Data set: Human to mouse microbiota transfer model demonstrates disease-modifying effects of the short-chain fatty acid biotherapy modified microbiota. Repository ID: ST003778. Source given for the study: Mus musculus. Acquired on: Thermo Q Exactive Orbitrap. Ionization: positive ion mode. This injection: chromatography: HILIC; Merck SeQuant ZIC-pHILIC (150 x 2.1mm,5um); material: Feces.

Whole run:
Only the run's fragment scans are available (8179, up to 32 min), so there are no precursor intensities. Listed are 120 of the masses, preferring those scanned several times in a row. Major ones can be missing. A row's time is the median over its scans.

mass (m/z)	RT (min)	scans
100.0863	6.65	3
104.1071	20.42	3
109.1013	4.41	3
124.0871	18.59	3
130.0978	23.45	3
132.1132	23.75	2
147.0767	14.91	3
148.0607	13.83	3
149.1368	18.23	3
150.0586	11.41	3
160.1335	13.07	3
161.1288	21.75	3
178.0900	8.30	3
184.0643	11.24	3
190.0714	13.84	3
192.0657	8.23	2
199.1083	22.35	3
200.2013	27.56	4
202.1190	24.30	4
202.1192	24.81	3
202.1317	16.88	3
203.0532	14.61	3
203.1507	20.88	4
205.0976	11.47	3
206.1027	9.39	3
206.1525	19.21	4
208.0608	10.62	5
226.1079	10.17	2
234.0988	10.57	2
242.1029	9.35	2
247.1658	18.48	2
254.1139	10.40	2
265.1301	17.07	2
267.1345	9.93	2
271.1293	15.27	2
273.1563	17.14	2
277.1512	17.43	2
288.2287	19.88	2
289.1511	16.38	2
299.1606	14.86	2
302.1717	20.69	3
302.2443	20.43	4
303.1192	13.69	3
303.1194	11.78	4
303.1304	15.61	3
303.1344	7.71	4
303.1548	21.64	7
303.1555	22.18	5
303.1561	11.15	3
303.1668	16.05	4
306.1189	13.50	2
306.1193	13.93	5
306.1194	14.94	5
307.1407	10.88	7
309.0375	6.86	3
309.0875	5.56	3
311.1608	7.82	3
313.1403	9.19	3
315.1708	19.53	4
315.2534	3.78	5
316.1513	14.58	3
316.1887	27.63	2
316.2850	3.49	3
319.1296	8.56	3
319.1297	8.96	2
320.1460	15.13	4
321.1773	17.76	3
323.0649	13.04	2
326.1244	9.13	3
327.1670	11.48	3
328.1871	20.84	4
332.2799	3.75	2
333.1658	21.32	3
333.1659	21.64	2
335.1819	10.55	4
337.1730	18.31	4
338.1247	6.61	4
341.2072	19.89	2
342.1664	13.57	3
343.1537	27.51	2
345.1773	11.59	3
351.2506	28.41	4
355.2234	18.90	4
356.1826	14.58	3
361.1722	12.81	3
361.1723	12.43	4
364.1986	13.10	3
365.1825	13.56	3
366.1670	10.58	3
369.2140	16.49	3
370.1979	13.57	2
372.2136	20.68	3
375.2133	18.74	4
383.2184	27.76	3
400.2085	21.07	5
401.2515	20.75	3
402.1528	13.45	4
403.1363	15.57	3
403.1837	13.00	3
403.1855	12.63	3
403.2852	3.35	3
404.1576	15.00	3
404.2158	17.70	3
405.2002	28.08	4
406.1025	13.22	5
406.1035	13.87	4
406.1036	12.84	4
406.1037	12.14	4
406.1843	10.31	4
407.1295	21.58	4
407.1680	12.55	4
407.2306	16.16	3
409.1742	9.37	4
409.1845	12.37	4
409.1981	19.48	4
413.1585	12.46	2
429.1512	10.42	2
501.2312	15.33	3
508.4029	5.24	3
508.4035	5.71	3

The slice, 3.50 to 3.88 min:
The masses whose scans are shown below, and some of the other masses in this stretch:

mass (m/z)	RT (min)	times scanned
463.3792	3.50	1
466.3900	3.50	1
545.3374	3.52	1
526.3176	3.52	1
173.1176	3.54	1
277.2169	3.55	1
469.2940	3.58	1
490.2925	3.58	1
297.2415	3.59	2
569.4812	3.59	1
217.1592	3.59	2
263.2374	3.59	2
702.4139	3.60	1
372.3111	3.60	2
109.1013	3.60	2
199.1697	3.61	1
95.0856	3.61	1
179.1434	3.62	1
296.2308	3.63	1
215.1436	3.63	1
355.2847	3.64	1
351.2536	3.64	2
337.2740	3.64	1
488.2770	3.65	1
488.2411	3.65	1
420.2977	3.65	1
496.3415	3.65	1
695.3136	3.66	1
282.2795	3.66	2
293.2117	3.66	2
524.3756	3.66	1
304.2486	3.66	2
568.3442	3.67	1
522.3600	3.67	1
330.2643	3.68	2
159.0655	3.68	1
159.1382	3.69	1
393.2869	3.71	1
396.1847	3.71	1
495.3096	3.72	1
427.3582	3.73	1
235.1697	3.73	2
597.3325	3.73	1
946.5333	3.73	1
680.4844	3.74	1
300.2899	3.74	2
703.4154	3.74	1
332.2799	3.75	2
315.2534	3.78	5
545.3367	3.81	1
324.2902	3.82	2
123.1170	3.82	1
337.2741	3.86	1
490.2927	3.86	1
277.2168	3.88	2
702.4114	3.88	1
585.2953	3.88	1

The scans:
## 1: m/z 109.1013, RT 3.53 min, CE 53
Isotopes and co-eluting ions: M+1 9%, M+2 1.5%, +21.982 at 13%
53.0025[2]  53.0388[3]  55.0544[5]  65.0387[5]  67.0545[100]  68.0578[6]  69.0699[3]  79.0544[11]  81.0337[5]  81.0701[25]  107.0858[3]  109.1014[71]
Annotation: Composition C8H13+; not identified further.

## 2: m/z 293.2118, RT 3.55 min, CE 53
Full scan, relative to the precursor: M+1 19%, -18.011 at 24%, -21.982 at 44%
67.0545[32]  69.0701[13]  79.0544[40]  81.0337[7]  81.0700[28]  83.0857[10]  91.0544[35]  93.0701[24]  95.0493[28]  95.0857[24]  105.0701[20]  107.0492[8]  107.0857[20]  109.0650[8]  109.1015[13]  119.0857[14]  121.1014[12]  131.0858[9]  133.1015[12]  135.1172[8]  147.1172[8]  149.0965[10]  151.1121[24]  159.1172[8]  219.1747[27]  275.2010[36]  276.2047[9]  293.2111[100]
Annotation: Assigned ions: 275.2010 C18H27O2+, 91.0544 C7H7+, 79.0544 C6H7+. Composition C18H29O3+; not identified further. Class: Fatty Acyls.

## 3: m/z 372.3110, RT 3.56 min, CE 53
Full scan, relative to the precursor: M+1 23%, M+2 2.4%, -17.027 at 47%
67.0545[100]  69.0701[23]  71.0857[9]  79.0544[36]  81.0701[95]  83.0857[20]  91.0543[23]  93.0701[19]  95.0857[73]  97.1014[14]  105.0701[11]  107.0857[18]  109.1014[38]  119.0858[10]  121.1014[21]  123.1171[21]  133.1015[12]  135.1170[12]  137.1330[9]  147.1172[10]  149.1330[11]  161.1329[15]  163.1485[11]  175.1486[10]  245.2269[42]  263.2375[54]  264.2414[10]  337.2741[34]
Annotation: Tentatively the lipid MG 18:2 (C21H38O4, [M+NH4]+).

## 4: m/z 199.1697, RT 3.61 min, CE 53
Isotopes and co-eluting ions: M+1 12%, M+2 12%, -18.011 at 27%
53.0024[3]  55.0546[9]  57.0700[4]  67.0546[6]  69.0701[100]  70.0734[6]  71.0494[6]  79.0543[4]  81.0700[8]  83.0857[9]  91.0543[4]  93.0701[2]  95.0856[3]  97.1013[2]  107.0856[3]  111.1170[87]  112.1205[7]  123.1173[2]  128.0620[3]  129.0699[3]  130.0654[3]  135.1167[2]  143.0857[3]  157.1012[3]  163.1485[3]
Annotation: Assigned product ions: 111.1170 C8H15+, 69.0701 C5H9+, 55.0546 C4H7+. Composition C12H23O2+; not identified further.

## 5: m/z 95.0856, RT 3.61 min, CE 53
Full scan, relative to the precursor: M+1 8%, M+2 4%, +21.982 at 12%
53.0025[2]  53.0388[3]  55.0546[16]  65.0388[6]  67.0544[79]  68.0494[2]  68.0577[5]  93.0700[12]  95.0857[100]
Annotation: Assigned product ions: 67.0544 C5H7+, 65.0388 C5H5+, 55.0546 C4H7+. Composition C7H11+; not identified further.

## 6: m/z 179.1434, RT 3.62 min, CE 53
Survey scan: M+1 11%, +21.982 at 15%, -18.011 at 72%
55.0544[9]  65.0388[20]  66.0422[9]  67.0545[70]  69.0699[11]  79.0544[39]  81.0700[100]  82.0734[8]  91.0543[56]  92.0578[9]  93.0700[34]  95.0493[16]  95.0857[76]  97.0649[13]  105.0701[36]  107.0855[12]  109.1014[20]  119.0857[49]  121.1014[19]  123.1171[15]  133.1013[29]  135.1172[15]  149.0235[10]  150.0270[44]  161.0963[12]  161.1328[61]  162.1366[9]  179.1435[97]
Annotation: Peaks explained: 95.0857 C7H11+, 81.0700 C6H9+, 67.0545 C5H7+. Composition C12H19O+; not identified further.

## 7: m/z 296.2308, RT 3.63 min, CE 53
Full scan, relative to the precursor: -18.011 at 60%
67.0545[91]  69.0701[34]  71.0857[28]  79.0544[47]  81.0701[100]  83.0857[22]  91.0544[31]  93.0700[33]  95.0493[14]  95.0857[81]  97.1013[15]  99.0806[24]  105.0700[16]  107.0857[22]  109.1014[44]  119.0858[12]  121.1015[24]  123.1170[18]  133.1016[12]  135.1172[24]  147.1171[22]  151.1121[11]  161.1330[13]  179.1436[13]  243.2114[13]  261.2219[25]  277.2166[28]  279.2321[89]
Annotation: Composition C18H31O3+; not identified further. The selected precursor is its M+1 isotope peak.

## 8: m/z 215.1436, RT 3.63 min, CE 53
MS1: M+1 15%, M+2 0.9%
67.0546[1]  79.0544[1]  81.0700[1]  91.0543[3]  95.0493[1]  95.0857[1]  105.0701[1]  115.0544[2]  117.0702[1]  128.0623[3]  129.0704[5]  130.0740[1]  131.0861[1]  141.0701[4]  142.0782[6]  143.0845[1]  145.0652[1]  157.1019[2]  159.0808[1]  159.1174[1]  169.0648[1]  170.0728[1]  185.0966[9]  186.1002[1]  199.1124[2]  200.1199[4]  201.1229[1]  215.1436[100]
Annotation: Peaks explained: 185.0966 C13H13O+, 157.1019 C12H13+, 141.0701 C11H9+, 129.0704 C10H9+, 115.0544 C9H7+, 91.0543 C7H7+. Composition C15H19O+; not identified further.

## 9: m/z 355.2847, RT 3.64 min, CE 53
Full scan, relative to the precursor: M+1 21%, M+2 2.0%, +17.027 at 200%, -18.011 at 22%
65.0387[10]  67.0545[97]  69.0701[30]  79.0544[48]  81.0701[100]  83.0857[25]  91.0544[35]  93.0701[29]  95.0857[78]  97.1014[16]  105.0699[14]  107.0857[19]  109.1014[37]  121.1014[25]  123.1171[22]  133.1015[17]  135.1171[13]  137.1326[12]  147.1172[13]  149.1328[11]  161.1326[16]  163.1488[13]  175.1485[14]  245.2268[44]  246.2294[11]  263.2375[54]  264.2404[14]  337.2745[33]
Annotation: C21H39O4+; most likely C21H38O4 as [M+H]+. No structure assigned.

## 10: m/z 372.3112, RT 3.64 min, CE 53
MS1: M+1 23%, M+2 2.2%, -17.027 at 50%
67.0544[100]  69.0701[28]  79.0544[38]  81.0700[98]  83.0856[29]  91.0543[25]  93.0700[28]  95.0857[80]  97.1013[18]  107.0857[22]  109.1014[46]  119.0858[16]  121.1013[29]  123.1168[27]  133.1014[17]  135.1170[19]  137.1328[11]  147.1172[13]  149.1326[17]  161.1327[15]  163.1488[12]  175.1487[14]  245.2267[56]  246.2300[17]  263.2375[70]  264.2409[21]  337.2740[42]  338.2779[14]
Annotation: Assigned product ions: 263.2375 C18H31O+, 95.0857 C7H11+, 81.0700 C6H9+, 67.0544 C5H7+. Tentatively the lipid MG 18:2 (C21H38O4, [M+NH4]+).

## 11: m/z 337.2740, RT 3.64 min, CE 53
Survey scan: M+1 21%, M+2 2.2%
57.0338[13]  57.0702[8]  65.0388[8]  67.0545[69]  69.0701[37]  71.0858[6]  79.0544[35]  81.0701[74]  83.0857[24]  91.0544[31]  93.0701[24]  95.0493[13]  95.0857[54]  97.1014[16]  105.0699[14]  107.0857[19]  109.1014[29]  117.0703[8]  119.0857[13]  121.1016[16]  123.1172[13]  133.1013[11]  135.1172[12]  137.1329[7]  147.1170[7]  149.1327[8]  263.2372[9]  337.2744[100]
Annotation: Peaks explained: 95.0857 C7H11+, 91.0544 C7H7+, 81.0701 C6H9+, 79.0544 C6H7+, 69.0701 C5H9+, 67.0545 C5H7+. Composition C21H37O3+; not identified further.

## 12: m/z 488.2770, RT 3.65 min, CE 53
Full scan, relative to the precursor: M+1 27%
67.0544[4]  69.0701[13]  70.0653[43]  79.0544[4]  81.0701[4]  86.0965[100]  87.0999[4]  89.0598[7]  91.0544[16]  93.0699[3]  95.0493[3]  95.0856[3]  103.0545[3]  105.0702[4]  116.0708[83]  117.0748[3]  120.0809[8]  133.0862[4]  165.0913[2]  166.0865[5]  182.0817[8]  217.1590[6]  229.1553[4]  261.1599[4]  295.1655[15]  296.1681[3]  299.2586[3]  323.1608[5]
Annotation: Peaks explained: 116.0708 C5H10NO2+, 86.0965 C5H12N+, 70.0653 C4H8N+. C26H38N3O6+; most likely C26H37N3O6 as [M+H]+. No structure assigned. Class: Carboxylic acids and derivatives.
Structure candidates for C26H37N3O6 [M+H]+, most likely first:
CCC(C)C(NC(=O)C(=O)Cc1ccccc1)C(=O)NC(C(=O)N1CCCC1C(=O)O)C(C)CC (in silico) 9%
CCC(C)C(NC(=O)C(CC(C)C)NC(=O)C(=O)Cc1ccccc1)C(=O)N1CCCC1C(=O)O (in silico) 3%
other 88%

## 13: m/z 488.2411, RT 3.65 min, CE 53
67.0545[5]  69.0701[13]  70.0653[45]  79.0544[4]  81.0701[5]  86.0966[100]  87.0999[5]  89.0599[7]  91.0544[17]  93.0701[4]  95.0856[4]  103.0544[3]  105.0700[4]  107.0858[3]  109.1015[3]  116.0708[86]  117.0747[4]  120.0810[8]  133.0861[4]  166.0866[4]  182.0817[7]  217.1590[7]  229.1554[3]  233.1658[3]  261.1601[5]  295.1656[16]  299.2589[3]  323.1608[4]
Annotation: By mass alone: 116.0708 C5H10NO2+, 91.0544 C7H7+, 86.0966 C5H12N+, 70.0653 C4H8N+, 69.0701 C5H9+. The spectrum may be mixed.

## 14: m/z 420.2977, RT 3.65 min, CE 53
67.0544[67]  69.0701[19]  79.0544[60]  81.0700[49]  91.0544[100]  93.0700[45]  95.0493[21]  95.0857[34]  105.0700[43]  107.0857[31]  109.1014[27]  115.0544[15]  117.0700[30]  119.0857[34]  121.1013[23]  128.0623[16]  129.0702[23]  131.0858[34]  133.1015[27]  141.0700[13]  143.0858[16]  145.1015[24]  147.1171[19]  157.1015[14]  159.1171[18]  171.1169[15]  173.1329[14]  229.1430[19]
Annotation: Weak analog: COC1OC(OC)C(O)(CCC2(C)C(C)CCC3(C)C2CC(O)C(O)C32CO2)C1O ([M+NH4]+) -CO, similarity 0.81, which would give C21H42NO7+. Candidate ion formulas, none certain: C21H42NO7+ 0.12. By mass alone: 93.0700 C7H9+, 91.0544 C7H7+, 81.0700 C6H9+, 79.0544 C6H7+, 67.0544 C5H7+. The spectrum may be mixed.

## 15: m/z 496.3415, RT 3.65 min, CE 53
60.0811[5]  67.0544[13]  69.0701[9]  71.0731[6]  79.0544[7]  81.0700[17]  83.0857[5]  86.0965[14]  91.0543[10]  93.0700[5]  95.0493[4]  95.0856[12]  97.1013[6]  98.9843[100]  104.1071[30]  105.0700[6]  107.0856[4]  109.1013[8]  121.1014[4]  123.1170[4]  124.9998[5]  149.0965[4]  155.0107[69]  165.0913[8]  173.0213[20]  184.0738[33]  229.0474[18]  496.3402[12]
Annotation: Composition C24H51NO7P+; not identified further. Class: Glycerophospholipids.

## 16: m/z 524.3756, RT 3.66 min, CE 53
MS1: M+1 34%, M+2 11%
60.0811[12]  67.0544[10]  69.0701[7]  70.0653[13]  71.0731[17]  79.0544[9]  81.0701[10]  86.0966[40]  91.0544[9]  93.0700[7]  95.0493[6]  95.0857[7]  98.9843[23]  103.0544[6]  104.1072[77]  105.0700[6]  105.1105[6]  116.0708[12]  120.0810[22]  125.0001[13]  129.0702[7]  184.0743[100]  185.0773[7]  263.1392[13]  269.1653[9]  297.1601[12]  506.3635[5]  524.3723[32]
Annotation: By mass alone: 120.0810 C8H10N+, 104.1072 C5H14NO+, 86.0966 C5H12N+, 70.0653 C4H8N+, 60.0811 C3H10N+.

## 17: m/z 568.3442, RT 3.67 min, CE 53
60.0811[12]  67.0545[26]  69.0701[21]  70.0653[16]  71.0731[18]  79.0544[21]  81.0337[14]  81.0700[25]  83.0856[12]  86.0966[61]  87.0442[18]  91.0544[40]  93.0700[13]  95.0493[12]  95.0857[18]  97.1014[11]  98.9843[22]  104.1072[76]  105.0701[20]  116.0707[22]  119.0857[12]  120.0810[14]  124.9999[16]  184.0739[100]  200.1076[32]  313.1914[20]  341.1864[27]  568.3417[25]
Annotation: Candidate ion formulas, none certain: C27H55NO7PS+ 0.11. By mass alone: 104.1072 C5H14NO+, 91.0544 C7H7+, 86.0966 C5H12N+, 81.0700 C6H9+, 67.0545 C5H7+.

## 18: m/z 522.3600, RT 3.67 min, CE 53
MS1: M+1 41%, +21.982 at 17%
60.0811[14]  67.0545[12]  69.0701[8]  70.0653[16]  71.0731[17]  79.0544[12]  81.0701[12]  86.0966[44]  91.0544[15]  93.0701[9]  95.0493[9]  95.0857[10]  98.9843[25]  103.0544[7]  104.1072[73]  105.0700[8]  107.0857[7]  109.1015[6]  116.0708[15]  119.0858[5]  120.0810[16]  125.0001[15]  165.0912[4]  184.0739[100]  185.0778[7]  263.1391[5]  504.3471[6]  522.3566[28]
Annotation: By mass alone: 120.0810 C8H10N+, 104.1072 C5H14NO+, 91.0544 C7H7+, 86.0966 C5H12N+, 70.0653 C4H8N+.

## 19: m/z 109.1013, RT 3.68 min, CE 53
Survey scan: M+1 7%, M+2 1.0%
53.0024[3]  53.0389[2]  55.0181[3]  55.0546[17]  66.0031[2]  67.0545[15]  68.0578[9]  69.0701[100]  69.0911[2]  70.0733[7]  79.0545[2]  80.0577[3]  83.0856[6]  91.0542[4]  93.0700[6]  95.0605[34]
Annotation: Composition C8H13+; not identified further.

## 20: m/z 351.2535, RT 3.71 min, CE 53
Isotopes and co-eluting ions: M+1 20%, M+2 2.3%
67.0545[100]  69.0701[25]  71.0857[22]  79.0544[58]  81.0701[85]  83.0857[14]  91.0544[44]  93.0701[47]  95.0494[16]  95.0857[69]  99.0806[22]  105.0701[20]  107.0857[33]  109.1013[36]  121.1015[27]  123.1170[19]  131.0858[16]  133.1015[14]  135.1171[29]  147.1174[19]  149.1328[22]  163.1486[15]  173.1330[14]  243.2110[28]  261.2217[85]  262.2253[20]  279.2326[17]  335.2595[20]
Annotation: Peaks explained: 261.2217 C18H29O+, 95.0857 C7H11+, 81.0701 C6H9+, 67.0545 C5H7+. Tentatively the lipid MG 18:3;O (C21H36O5, [M+H-H2O]+).

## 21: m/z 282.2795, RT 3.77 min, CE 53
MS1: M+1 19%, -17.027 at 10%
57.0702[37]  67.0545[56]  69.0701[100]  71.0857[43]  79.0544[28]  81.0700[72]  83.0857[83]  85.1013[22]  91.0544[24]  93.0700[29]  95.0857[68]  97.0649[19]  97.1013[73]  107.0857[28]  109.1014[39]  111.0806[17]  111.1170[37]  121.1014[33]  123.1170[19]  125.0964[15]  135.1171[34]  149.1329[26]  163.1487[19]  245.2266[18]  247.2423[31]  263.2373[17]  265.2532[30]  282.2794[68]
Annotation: Fragments: 97.1013 C7H13+, 83.0857 C6H11+, 69.0701 C5H9+. Composition C18H36NO+; not identified further.

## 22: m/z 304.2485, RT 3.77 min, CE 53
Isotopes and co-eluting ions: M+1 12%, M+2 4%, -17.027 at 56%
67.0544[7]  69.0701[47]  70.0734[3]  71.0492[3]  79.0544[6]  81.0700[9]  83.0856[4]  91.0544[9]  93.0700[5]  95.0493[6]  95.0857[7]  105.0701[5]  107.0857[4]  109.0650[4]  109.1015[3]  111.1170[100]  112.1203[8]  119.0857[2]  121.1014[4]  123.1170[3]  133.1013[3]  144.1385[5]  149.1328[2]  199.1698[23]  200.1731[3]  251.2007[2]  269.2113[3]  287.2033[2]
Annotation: Fragment formulas: 111.1170 C8H15+, 69.0701 C5H9+. [M+NH4]+ of C16H30O4; best candidate, uncertain: 2,2,4-Trimethyl-1,3-pentadienol diisobutyrate, CC(C)C(=O)OCC(C)(C)C(OC(=O)C(C)C)C(C)C.
Structure candidates for C16H30O4 [M+NH4]+, most likely first:
2,2,4-Trimethyl-1,3-pentadienol diisobutyrate, CC(C)C(=O)OCC(C)(C)C(OC(=O)C(C)C)C(C)C 67%
(3-butanoyloxy-2,2,4-trimethylpentyl) butanoate, CCCC(=O)OCC(C)(C)C(OC(=O)CCC)C(C)C 4%
other 29%

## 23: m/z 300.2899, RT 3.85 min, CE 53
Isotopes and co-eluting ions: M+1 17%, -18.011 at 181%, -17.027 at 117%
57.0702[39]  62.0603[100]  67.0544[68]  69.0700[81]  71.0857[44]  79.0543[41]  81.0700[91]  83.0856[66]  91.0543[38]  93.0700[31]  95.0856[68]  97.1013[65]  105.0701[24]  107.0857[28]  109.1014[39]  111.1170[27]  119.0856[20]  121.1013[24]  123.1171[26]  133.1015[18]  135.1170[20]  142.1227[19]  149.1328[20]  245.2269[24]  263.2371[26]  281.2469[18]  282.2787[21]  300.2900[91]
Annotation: Peaks explained: 81.0700 C6H9+, 62.0603 C2H8NO+. N-acylethanolamine; NAE 16:0; C18H37NO2; [M+H]+.

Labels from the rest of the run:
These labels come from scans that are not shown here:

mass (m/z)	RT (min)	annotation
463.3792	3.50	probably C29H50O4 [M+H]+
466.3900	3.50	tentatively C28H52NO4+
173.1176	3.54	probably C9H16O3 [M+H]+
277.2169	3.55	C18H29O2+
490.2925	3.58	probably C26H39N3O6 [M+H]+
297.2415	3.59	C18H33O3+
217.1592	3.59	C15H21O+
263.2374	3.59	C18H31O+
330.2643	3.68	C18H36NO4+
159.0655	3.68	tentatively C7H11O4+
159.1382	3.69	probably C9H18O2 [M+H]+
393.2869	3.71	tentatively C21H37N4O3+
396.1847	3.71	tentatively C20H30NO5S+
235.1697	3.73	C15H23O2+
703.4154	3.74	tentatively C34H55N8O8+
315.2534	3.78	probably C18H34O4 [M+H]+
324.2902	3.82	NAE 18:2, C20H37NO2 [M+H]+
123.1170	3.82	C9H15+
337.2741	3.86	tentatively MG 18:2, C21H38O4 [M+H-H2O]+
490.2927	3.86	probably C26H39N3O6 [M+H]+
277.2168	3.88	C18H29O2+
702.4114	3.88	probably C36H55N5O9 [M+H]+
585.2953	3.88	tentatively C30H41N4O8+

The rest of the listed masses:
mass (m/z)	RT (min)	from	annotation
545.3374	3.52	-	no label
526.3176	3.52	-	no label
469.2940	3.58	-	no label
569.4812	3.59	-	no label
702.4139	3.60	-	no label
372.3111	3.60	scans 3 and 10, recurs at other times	tentatively MG 18:2, C21H38O4 [M+NH4]+ (perhaps background, or a peak's tail)
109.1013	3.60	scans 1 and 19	C8H13+
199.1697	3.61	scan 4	C12H23O2+
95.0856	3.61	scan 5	C7H11+
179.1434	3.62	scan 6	C12H19O+
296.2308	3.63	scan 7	perhaps an isotope peak of C18H31O3+
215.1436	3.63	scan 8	C15H19O+
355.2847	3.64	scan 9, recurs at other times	probably C21H38O4 [M+H]+ (perhaps background, or a peak's tail)
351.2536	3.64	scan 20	tentatively MG 18:3;O, C21H36O5 [M+H-H2O]+
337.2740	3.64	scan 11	C21H37O3+
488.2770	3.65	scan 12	probably C26H37N3O6 [M+H]+
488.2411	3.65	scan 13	no label
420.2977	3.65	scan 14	no label
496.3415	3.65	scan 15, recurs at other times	C24H51NO7P+ (perhaps background, or a peak's tail)
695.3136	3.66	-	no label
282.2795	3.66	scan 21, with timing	probably [M+H-H2O]+ of the molecule that gives 300.2899 (NAE 16:0)
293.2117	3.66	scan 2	C18H29O3+
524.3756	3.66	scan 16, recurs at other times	no label (perhaps background, or a peak's tail)
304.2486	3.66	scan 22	tentatively 2,2,4-Trimethyl-1,3-pentadienol diisobutyrate, C16H30O4 [M+NH4]+, usually a lab contaminant
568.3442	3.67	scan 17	no label
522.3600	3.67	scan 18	no label
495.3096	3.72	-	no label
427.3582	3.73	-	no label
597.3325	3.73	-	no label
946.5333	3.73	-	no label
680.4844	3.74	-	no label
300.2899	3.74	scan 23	NAE 16:0, C18H37NO2 [M+H]+
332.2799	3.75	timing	probably [M+NH4]+ of the molecule that gives 315.2534 (C18H34O4)
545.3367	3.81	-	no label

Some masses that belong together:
- At 3.74 min, 2 masses probably come from one molecule, NAE 16:0 (C18H37NO2): 300.2899 [M+H]+ and 282.2795 [M+H-H2O]+.
- At 3.78 min, 2 masses probably come from one molecule, C18H34O4: 315.2534 [M+H]+ and 332.2799 [M+NH4]+.